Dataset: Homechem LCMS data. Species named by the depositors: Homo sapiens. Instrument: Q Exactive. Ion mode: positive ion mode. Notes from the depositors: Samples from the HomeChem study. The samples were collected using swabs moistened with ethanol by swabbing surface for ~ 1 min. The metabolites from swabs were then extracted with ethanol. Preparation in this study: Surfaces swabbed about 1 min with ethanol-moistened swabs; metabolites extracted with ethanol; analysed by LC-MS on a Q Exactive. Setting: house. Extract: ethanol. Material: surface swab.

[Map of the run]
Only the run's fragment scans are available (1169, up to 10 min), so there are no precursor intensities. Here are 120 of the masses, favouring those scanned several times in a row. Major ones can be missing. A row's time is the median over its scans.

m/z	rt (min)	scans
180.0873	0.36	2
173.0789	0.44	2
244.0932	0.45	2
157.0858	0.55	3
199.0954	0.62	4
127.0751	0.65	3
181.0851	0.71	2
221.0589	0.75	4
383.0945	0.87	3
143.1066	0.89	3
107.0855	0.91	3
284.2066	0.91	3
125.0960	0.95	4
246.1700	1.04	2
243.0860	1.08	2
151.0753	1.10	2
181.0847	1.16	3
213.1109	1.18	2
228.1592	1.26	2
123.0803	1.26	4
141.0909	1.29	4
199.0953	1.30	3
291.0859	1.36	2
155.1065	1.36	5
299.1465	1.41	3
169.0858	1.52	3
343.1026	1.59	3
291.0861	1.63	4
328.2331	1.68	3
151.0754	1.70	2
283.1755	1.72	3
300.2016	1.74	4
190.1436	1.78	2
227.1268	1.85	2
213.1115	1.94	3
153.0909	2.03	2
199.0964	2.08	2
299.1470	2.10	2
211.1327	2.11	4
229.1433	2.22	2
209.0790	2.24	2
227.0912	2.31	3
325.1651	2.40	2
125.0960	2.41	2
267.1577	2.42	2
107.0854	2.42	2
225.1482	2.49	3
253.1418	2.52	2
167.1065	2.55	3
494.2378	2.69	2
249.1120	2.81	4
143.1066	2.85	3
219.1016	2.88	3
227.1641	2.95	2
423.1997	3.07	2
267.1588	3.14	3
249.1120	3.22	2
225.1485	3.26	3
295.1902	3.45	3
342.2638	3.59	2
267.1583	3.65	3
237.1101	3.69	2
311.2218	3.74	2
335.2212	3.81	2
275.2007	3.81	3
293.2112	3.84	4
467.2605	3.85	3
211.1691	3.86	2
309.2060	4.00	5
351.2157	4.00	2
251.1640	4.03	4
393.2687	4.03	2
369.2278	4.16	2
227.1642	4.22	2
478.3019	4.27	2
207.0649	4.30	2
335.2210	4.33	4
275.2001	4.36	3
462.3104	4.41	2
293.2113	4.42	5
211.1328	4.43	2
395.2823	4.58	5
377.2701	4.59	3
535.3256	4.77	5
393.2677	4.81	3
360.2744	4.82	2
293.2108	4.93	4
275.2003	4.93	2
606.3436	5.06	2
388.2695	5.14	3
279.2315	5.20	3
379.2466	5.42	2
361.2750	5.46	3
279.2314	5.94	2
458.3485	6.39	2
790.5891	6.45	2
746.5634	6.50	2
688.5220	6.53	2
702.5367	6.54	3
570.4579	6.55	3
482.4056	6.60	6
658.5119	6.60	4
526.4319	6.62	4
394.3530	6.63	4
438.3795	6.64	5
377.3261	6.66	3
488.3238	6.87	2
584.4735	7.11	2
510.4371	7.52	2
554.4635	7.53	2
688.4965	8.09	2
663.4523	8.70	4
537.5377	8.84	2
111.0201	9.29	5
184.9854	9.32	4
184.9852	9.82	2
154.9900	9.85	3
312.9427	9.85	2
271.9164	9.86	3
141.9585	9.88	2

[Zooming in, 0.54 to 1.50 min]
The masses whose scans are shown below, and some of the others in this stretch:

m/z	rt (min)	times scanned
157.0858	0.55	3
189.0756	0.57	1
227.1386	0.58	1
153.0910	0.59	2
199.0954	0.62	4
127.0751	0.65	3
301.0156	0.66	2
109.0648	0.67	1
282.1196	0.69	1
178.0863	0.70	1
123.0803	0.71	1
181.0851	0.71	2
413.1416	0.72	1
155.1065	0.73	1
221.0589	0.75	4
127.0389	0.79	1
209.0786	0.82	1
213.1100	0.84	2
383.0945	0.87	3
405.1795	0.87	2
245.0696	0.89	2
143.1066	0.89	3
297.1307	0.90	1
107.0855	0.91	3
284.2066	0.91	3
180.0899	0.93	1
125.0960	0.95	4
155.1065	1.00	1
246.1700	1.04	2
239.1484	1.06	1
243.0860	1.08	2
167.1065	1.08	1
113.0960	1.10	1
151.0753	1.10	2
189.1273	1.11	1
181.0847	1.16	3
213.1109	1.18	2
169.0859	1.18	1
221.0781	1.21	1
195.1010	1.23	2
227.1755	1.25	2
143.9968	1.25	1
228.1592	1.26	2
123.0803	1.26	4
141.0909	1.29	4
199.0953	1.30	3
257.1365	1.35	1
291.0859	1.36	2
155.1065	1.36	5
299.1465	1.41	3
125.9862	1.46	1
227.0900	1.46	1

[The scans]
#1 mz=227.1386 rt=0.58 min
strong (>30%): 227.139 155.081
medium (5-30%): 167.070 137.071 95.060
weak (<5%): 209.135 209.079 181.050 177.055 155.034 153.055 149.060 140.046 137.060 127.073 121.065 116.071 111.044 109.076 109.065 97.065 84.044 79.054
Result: Composition C11H19N2O3+; not identified further. This ion alone may not settle the call. Estimated probability 0.93.
Assigned peaks: 84.044 = C4H6NO+ | 95.060 = C5H7N2+ | 109.076 = C6H9N2+ | 116.071 = C5H10NO2+ | 121.065 = C8H9O+ | 137.060 = C8H9O2+ (C3H10N2O lost) | 137.071 = C7H9N2O+ (C4H10O2 lost) | 153.055 = C8H9O3+ (C3H10N2 lost) | 155.081 = C7H11N2O2+ (C4H8O lost) | 167.070 = C9H11O3+ (C2H8N2 lost) | 227.139 = precursor

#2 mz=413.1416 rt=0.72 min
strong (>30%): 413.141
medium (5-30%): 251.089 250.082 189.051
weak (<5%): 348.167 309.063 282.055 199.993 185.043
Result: Tentatively COc1cc(CC(O)CO)cc(OC)c1OC1OC(CO)C(O)C(O)C1O or a related isomer (C17H26O10, [M+Na]+). Estimated probability 0.62.
Assigned peaks: 189.051 = C9H10NaO3+ | 250.082 = C11H15NaO5+• | 251.089 = C11H16NaO5+ | 413.141 = precursor

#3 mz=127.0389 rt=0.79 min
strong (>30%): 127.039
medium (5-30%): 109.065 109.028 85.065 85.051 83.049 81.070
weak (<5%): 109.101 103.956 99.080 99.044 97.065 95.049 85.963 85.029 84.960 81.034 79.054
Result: Composition C6H7O3+; not identified further. This scan alone may not settle the call.

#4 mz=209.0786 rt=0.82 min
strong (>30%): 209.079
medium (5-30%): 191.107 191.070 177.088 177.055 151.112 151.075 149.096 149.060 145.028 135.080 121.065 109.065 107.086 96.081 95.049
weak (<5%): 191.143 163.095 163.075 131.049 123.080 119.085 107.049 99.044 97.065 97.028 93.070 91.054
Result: Composition C9H14NaO4+; not identified further. This ion alone may not settle the call.

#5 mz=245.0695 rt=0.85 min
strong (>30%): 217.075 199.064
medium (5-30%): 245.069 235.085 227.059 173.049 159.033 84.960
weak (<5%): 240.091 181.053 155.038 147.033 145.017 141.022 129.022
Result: Likely metal adduct ion. Estimated probability 0.85.

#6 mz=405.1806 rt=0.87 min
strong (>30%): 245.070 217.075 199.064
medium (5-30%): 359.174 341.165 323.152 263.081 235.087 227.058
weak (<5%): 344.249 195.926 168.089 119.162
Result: Ranked ion formulas (unconfirmed): C16H29N4O6S+, score 0.10.

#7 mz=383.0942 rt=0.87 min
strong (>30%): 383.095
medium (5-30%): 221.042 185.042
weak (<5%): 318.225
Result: Ion C15H20NaO10+, likely [M+Na]+ of C15H20O10; structure open. Estimated probability 0.72.
Possible structures for C15H20O10 [M+Na]+ (probability): Benzoic acid + 1O, 2MeO, O-Hex, COc1cc(C(=O)OC2OC(CO)C(O)C(O)C2O)cc(OC)c1O (0.14) | Glucosyringic acid, COc1cc(C(=O)O)cc(OC)c1OC1OC(CO)C(O)C(O)C1O (0.09) | COc1cc(C(=O)OC2OC(CO)C(O)C(O)C2O)cc(O)c1OC (0.09) | not listed (0.68)
Assigned peaks: 185.042 = C6H10NaO5+ | 221.042 = C9H10NaO5+ | 383.095 = precursor

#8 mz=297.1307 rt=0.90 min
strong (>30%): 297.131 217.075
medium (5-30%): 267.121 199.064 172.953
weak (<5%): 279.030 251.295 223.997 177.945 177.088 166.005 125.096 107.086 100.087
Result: Composition C13H22NaO6+; not identified further. This ion alone may not settle the call.

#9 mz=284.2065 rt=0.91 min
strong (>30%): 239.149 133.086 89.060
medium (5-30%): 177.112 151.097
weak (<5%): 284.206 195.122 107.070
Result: [M+NH4]+ of C12H26O6; best candidate, uncertain: 3,6,9,12,15-Pentaoxaheptadecan-1-ol, CCOCCOCCOCCOCCOCCO. Estimated probability 0.55. Class: Organooxygen compounds.
Possible structures for C12H26O6 [M+NH4]+ (probability): 3,6,9,12,15-Pentaoxaheptadecan-1-ol, CCOCCOCCOCCOCCOCCO (0.55) | not listed (0.45)
Assigned peaks: 89.060 = C4H9O2+ | 133.086 = C6H13O3+ | 151.097 = C6H15O4+ | 239.149 = C10H23O6+ (C2H7N lost) | 284.206 = precursor

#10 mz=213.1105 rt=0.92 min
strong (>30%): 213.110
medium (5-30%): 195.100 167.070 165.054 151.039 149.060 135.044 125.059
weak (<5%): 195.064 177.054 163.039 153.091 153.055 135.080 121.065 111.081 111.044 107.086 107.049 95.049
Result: Neutral losses: H2O to 195.100. Low-mass fragments fit 153.055 C8H9O3+, 135.080 C9H11O+, 125.059 C7H9O2+, 121.065 C8H9O+, 111.081 C7H11O+, 111.044 C6H7O2+, 107.049 C7H7O+, 95.049 C6H7O+.

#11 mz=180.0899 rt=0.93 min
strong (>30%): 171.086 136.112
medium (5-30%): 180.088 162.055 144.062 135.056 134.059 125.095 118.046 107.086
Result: Low-mass fragments fit 107.086 C8H11+.

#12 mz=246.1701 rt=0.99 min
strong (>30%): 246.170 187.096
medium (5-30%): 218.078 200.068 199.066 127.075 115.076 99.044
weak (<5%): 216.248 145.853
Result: Ion C12H24NO4+, likely [M]+ of C12H24NO4; structure open. Estimated probability 0.90.
Assigned peaks: 99.044 = C5H7O2+ | 115.076 = C6H11O2+ | 127.075 = C7H11O2+ | 187.096 = C9H15O4+ (C3H9N lost) | 246.170 = precursor

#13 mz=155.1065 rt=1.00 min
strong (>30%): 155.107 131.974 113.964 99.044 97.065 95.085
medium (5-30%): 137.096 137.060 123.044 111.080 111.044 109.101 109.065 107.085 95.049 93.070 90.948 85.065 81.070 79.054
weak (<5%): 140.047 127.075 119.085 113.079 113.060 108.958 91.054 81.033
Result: Ion C9H15O2+, likely [M+H]+ of C9H14O2; structure open. Estimated probability 0.85.
Assigned peaks: 79.054 = C6H7+ (C3H8O2 lost) | 81.070 = C6H9+ (C3H6O2 lost) | 85.065 = C5H9O+ (C4H6O lost) | 93.070 = C7H9+ (C2H6O2 lost) | 95.049 = C6H7O+ (C3H8O lost) | 95.085 = C7H11+ (C2H4O2 lost) | 97.065 = C6H9O+ (C3H6O lost) | 99.044 = C5H7O2+ (C4H8 lost) | 107.085 = C8H11+ (CH4O2 lost) | 109.065 = C7H9O+ (C2H6O lost) | 109.101 = C8H13+ (CH2O2 lost) | 111.044 = C6H7O2+ (C3H8 lost) | 111.080 = C7H11O+ (C2H4O lost) | 113.060 = C6H9O2+ (C3H6 lost) | 127.075 = C7H11O2+ (C2H4 lost) | 137.096 = C9H13O+ (H2O lost) | 155.107 = precursor

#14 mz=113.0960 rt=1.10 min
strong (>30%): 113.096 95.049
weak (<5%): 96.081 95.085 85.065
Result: Ion C7H13O+, likely [M+H]+ of C7H12O; structure open.

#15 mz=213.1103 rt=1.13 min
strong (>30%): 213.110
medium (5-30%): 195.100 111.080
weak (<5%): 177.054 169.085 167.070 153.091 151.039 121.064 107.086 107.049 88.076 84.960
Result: Tentative composition C9H18NaO4+. This scan alone may not settle the call.

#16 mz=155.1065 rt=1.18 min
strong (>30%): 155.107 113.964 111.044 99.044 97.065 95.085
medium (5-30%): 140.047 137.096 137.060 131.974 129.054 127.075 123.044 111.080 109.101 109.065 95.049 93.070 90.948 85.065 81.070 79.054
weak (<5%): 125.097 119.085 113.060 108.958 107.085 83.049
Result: Ion C9H15O2+, likely [M+H]+ of C9H14O2; structure open. Estimated probability 0.85.
Assigned peaks: 79.054 = C6H7+ (C3H8O2 lost) | 81.070 = C6H9+ (C3H6O2 lost) | 83.049 = C5H7O+ (C4H8O lost) | 85.065 = C5H9O+ (C4H6O lost) | 93.070 = C7H9+ (C2H6O2 lost) | 95.049 = C6H7O+ (C3H8O lost) | 95.085 = C7H11+ (C2H4O2 lost) | 97.065 = C6H9O+ (C3H6O lost) | 99.044 = C5H7O2+ (C4H8 lost) | 107.085 = C8H11+ (CH4O2 lost) | 109.065 = C7H9O+ (C2H6O lost) | 109.101 = C8H13+ (CH2O2 lost) | 111.044 = C6H7O2+ (C3H8 lost) | 111.080 = C7H11O+ (C2H4O lost) | 119.085 = C9H11+ (2 H2O lost) | 127.075 = C7H11O2+ (C2H4 lost) | 137.096 = C9H13O+ (H2O lost) | 155.107 = precursor

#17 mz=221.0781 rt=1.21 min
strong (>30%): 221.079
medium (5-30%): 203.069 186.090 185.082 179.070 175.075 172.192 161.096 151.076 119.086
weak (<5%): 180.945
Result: Tentative composition C10H14NaO4+. This scan alone may not settle the call.

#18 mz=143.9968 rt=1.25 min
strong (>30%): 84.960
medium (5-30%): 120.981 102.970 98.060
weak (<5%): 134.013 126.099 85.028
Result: Reads as calcium adduct ion (CaC4H5N2Na+). Estimated probability 0.80.

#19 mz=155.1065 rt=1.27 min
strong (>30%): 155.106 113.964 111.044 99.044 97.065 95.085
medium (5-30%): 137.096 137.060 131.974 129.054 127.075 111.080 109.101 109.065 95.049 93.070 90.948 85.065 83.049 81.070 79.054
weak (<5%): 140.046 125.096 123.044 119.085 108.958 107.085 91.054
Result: Ion C9H15O2+, likely [M+H]+ of C9H14O2; structure open. Estimated probability 0.85.
Assigned peaks: 79.054 = C6H7+ (C3H8O2 lost) | 81.070 = C6H9+ (C3H6O2 lost) | 83.049 = C5H7O+ (C4H8O lost) | 85.065 = C5H9O+ (C4H6O lost) | 91.054 = C7H7+ | 93.070 = C7H9+ (C2H6O2 lost) | 95.049 = C6H7O+ (C3H8O lost) | 95.085 = C7H11+ (C2H4O2 lost) | 97.065 = C6H9O+ (C3H6O lost) | 99.044 = C5H7O2+ (C4H8 lost) | 107.085 = C8H11+ (CH4O2 lost) | 109.065 = C7H9O+ (C2H6O lost) | 109.101 = C8H13+ (CH2O2 lost) | 111.044 = C6H7O2+ (C3H8 lost) | 111.080 = C7H11O+ (C2H4O lost) | 119.085 = C9H11+ (2 H2O lost) | 127.075 = C7H11O2+ (C2H4 lost) | 137.096 = C9H13O+ (H2O lost) | 155.106 = precursor

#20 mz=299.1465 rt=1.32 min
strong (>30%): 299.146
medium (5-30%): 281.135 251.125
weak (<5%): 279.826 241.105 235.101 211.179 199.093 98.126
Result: Tentative composition C13H24NaO6+. Estimated probability 0.56.
Assigned peaks: 199.093 = C8H16NaO4+ | 241.105 = C10H18NaO5+ (C3H6O lost) | 251.125 = C12H20NaO4+ (CH4O2 lost) | 281.135 = C13H22NaO5+ (H2O lost) | 299.146 = precursor

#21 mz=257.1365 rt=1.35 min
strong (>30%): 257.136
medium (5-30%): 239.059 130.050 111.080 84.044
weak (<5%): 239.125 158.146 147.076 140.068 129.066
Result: Tentative composition C11H22NaO5+. This scan alone may not settle the call.

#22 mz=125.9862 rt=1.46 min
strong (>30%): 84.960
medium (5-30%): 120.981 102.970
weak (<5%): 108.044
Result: Reads as calcium adduct ion (CaC3H4NO2+). Estimated probability 0.65.

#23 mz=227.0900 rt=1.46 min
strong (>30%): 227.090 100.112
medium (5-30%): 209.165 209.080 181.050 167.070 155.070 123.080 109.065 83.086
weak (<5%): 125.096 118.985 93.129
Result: Tentative composition C11H15O5+. This scan alone may not settle the call.

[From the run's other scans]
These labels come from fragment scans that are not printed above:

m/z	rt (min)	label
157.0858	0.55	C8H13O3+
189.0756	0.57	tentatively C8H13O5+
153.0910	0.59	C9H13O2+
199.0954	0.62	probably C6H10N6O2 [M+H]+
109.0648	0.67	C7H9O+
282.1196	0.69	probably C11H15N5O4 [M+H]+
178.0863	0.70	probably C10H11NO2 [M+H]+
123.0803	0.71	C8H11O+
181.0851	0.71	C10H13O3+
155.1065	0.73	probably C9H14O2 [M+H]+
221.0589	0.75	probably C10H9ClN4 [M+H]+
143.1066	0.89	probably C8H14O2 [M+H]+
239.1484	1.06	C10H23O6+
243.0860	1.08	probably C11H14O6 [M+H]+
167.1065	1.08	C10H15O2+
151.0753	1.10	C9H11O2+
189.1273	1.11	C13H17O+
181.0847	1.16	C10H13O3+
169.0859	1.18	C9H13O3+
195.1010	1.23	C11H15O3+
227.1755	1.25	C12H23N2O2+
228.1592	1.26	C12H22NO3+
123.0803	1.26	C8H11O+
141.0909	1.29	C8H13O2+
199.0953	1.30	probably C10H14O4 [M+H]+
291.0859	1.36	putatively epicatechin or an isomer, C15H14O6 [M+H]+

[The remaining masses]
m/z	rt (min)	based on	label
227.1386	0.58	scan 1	probably C11H19N2O3+
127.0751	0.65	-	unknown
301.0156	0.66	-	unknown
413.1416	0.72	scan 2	tentatively COc1cc(CC(O)CO)cc(OC)c1OC1OC(CO)C(O)C(O)C1O or an isomer, C17H26O10 [M+Na]+
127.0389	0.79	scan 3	probably C6H7O3+
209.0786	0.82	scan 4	probably C9H14NaO4+
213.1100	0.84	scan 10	unknown
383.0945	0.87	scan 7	probably C15H20O10 [M+Na]+
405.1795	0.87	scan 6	unknown
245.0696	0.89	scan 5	probably a metal adduct ion
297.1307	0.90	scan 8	probably C13H22NaO6+
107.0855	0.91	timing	probably [M+H-2H2O]+ of the molecule that gives 143.1066 (C8H14O2)
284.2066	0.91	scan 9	tentatively 3,6,9,12,15-Pentaoxaheptadecan-1-ol, C12H26O6 [M+NH4]+, usually a lab contaminant
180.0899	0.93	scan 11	unknown
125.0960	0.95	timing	probably [M+H-H2O]+ of the molecule that gives 143.1066 (C8H14O2)
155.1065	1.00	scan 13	probably C9H14O2 [M+H]+
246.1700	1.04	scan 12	probably C12H24NO4 [M]+
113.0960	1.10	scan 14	probably C7H12O [M+H]+
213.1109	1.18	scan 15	tentatively C9H18NaO4+
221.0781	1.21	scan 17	tentatively C10H14NaO4+
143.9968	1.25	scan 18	probably a calcium adduct ion
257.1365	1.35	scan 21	tentatively C11H22NaO5+
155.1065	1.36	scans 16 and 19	probably C9H14O2 [M+H]+
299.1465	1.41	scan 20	tentatively C13H24NaO6+
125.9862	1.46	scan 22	probably a calcium adduct ion
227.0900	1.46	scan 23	tentatively C11H15O5+

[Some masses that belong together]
- At 0.89 min, 3 masses probably come from one molecule, C8H14O2: 143.1066 [M+H]+, 125.0960 [M+H-H2O]+ and 107.0855 [M+H-2H2O]+.